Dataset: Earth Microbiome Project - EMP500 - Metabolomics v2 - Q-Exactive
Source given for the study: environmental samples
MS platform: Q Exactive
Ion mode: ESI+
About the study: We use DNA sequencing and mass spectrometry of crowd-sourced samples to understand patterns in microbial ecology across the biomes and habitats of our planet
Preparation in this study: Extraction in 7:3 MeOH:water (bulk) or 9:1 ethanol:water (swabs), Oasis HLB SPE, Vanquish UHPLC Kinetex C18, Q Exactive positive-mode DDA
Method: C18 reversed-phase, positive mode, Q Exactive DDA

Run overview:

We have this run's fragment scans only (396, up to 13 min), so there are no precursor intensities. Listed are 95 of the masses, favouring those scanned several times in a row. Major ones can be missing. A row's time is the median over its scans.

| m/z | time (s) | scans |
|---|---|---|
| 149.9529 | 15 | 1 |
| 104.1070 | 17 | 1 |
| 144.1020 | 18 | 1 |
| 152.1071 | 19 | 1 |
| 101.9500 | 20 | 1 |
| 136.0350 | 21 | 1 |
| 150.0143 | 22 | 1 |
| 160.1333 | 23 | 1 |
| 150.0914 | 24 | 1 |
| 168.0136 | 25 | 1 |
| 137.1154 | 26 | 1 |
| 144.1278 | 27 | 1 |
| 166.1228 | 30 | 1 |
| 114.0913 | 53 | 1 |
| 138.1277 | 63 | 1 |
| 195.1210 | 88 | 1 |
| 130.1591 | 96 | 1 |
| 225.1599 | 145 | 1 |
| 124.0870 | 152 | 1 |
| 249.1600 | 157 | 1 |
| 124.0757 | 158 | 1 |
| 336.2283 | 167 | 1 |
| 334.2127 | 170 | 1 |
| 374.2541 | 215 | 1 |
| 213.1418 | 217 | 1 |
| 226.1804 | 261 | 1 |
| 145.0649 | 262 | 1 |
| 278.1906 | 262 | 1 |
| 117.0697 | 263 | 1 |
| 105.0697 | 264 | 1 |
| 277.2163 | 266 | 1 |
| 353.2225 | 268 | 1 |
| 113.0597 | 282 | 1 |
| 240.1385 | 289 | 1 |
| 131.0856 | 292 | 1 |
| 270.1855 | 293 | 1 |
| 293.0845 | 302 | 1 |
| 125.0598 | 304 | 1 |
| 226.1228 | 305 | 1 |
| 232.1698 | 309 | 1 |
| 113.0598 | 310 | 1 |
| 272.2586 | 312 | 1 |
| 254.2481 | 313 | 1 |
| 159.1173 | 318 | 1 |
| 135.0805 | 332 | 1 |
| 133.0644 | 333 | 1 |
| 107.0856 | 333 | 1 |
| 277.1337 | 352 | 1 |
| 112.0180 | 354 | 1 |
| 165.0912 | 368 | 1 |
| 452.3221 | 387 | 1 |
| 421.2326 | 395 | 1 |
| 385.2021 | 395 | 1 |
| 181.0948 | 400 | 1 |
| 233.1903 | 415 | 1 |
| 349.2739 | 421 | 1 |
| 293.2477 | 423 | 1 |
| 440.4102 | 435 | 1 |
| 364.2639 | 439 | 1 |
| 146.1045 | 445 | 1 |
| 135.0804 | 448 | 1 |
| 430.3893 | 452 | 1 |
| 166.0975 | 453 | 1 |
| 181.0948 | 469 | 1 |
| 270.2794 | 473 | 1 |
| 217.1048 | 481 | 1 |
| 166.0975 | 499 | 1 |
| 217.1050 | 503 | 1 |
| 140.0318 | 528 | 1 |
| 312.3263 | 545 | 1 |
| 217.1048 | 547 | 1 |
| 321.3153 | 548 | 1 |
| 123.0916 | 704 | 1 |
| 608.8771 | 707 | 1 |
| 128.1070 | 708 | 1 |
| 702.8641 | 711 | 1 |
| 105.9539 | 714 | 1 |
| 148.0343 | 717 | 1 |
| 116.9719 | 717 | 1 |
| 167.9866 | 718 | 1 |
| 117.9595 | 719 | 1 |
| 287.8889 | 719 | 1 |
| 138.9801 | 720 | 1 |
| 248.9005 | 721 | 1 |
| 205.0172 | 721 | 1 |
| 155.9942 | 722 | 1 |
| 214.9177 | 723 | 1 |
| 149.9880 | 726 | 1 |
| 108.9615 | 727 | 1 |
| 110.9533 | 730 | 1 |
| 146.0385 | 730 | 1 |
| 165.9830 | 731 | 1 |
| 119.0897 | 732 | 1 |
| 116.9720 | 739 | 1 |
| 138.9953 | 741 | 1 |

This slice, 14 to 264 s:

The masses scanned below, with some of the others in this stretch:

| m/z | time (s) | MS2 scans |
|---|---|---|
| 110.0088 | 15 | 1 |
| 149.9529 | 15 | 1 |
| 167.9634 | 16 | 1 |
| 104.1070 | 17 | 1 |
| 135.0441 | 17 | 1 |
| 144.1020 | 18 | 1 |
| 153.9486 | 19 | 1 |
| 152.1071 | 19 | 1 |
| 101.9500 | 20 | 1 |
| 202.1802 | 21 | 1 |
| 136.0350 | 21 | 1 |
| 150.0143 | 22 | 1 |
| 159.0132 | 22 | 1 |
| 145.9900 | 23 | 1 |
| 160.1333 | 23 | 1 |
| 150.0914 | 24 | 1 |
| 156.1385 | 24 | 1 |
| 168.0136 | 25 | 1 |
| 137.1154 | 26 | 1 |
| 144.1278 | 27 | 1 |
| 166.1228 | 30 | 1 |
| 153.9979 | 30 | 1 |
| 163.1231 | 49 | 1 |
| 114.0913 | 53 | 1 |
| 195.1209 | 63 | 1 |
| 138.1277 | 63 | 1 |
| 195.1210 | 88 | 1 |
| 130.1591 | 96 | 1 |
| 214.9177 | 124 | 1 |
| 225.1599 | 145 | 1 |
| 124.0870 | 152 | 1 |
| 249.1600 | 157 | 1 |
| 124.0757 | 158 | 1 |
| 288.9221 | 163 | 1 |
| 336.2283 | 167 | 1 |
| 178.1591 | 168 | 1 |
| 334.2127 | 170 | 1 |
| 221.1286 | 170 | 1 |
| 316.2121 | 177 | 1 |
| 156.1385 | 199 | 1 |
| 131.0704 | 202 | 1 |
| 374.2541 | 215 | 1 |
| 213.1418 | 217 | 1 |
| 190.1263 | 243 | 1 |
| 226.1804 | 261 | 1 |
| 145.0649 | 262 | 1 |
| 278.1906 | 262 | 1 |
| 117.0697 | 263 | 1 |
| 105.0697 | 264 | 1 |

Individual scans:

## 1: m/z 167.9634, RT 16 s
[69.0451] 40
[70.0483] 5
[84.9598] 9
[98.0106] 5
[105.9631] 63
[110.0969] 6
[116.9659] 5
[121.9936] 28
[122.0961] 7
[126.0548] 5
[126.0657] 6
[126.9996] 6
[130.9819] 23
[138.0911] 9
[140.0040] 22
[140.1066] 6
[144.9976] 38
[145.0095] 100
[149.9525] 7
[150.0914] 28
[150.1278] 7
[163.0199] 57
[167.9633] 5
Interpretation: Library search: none. No confident formula.

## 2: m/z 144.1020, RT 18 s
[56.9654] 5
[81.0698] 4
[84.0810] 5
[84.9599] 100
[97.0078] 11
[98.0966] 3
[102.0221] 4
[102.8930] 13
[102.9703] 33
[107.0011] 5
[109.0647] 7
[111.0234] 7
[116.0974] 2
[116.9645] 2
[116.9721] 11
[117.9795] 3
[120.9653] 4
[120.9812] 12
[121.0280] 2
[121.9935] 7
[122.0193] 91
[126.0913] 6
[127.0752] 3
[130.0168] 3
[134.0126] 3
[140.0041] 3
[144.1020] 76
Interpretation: Ion formula probably C7H14NO2+. Much of the strong signal is not assigned to this ion.

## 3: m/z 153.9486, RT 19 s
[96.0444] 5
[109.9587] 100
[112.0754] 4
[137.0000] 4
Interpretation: Likely inorganic or metal-containing ion.

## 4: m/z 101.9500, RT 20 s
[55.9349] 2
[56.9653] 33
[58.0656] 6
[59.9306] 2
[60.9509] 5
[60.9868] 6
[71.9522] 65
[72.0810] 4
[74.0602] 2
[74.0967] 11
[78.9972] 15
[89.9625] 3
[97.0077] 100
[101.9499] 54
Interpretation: Probably not a sample metabolite as such: calcium adduct ion, CaNO3+.

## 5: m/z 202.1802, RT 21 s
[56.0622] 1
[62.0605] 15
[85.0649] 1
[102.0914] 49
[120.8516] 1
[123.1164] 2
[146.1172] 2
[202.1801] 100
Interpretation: Likely 4-Hydroxy-1-(2-hydroxyethyl)-2,2,6,6-tetramethylpiperidine, CC1(C)CC(O)CC(C)(C)N1CCO (C11H23NO2, [M+H]+). Class: Piperidines.
Fragment ions:
202.1801: precursor
102.0914: C5H12NO+
62.0605: C2H8NO+
Candidates for C11H23NO2 [M+H]+, with the chance of each:
4-Hydroxy-1-(2-hydroxyethyl)-2,2,6,6-tetramethylpiperidine, CC1(C)CC(O)CC(C)(C)N1CCO, p=0.78
1-(2-hydroxyethyl)-2,2,5,6-tetramethylpiperidin-4-ol, CC1C(O)CC(C)(C)N(CCO)C1C, p=0.04
1-(2-hydroxyethyl)-2,2,5,5-tetramethylpiperidin-4-ol, CC1(C)CN(CCO)C(C)(C)CC1O, p=0.04
not listed, p=0.14

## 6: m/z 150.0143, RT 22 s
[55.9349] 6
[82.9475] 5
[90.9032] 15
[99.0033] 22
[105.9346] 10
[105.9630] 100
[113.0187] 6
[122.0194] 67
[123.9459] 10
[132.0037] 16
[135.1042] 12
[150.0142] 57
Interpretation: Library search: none. No confident formula. Neutral losses: H2O to 132.0037, CO to 122.0194.

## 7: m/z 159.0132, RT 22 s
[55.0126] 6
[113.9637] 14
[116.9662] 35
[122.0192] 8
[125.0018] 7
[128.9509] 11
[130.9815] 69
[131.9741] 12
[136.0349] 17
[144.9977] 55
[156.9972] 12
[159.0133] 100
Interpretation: Likely inorganic or metal-containing ion.

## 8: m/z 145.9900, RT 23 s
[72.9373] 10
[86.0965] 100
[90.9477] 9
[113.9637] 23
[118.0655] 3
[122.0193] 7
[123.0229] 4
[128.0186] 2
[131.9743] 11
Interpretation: Probably not a sample metabolite as such: iron adduct ion, FeC3H8NO2+.

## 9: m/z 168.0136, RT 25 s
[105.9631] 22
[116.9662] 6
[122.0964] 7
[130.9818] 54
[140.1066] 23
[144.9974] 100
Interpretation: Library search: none. No confident formula.

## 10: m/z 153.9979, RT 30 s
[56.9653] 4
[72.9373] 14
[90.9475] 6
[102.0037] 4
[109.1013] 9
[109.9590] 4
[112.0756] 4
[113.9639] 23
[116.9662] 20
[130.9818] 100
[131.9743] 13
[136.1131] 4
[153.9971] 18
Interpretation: Likely inorganic or metal-containing ion.

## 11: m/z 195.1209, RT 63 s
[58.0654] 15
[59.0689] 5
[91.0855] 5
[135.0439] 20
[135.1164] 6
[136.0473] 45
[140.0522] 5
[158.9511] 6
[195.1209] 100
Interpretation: Ion formula probably C11H16NO2+. The selected precursor is its M+1 isotope peak.

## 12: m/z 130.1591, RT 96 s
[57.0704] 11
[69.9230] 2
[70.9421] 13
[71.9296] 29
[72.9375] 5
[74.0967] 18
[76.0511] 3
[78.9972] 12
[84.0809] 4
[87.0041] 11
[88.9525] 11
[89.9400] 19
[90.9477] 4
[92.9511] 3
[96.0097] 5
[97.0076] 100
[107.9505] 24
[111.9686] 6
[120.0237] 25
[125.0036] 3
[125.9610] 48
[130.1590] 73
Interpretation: Ion formula probably C8H20N+. Much of the strong signal is not assigned to this ion.

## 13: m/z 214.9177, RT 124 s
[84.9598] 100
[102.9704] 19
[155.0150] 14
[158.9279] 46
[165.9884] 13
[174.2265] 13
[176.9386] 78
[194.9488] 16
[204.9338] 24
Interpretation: Likely inorganic or metal-containing ion.

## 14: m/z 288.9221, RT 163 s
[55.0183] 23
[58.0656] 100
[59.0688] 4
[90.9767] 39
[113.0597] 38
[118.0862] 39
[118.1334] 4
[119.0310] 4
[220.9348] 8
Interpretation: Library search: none. No confident formula. Low-mass fragments fit 58.0656 C3H8N+, 55.0183 C3H3O+.

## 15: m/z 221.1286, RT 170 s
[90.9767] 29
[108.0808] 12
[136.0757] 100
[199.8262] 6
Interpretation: Ion C12H17N2O2+, likely [M+H]+ of C12H16N2O2; structure open.
Fragment ions:
136.0757: C8H10NO+ (loss of C4H7NO)
108.0808: C7H10N+

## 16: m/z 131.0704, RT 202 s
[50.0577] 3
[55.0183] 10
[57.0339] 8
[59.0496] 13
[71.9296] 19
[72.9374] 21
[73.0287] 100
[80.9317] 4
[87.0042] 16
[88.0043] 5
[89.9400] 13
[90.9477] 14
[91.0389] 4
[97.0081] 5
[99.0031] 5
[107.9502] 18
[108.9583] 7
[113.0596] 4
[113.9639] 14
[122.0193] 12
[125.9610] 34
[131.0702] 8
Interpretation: Ion formula probably C6H11O3+. Much of the strong signal is not assigned to this ion.

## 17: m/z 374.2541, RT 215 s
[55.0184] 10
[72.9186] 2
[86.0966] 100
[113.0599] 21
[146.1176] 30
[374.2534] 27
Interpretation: Ion C19H36NO6+, likely [M+H]+ of C19H35NO6; structure open. This scan alone may not settle the call.
Fragment ions:
374.2534: precursor
146.1176: C7H16NO2+
113.0599: C6H9O2+
86.0966: C5H12N+
55.0184: C3H3O+

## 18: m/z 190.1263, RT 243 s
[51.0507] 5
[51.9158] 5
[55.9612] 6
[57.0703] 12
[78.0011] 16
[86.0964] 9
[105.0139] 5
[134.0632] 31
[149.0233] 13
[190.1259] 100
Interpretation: Ion C9H20NOS+, likely [M+H]+ of C9H19NOS; structure open.
Fragment ions:
190.1259: precursor
134.0632: C5H12NOS+ (loss of C4H8)
86.0964: C5H12N+
78.0011: CH4NOS+
57.0703: C4H9+

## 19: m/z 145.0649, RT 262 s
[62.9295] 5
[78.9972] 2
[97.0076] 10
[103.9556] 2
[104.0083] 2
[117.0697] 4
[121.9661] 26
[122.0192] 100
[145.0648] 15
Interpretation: Ion formula C10H9O+; adduct and structure open. This scan alone may not settle the call. Much of the strong signal is not assigned to this ion.

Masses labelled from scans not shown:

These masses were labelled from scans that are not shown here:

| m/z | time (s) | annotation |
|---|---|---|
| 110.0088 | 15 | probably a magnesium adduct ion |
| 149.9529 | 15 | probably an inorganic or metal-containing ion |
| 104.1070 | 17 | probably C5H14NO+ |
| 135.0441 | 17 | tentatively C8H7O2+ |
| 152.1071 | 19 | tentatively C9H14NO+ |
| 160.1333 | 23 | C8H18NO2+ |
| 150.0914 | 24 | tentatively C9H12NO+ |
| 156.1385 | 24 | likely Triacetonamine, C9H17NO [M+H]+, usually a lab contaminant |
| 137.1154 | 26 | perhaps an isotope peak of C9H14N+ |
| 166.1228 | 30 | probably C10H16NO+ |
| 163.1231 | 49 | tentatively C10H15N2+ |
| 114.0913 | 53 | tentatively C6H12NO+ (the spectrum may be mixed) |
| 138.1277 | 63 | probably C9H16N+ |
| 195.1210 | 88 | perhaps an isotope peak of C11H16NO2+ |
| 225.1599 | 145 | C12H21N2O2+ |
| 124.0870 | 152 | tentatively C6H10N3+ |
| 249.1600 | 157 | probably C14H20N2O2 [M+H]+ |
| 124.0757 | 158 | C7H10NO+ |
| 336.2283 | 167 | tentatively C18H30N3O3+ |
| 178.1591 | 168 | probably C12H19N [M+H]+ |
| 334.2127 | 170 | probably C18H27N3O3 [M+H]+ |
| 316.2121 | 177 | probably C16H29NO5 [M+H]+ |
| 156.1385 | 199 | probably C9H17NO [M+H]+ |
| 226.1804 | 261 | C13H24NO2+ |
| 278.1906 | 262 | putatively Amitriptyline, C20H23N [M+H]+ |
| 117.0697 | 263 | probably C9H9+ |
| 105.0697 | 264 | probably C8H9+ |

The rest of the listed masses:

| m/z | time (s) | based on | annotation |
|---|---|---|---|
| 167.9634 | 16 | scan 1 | unknown |
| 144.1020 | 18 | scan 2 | tentatively C7H14NO2+ (the spectrum may be mixed) |
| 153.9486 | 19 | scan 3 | probably an inorganic or metal-containing ion |
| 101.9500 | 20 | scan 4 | probably a calcium adduct ion |
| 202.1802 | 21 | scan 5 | likely 4-Hydroxy-1-(2-hydroxyethyl)-2,2,6,6-tetramethylpiperidine, C11H23NO2 [M+H]+, usually a lab contaminant |
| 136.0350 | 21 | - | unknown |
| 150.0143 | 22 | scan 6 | unknown |
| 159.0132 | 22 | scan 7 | probably an inorganic or metal-containing ion |
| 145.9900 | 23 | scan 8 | probably an iron adduct ion |
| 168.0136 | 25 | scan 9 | unknown |
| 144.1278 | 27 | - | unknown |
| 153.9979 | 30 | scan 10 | probably an inorganic or metal-containing ion |
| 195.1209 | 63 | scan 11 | perhaps an isotope peak of C11H16NO2+ |
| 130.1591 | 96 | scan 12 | tentatively C8H20N+ (the spectrum may be mixed) |
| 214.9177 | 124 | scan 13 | probably an inorganic or metal-containing ion |
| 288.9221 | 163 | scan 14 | unknown |
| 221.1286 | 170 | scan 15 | probably C12H16N2O2 [M+H]+ |
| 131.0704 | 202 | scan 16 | tentatively C6H11O3+ (the spectrum may be mixed) |
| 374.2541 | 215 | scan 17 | probably C19H35NO6 [M+H]+ |
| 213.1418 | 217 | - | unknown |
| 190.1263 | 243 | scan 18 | probably C9H19NOS [M+H]+ |
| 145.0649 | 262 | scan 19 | probably C10H9O+ (the spectrum may be mixed) |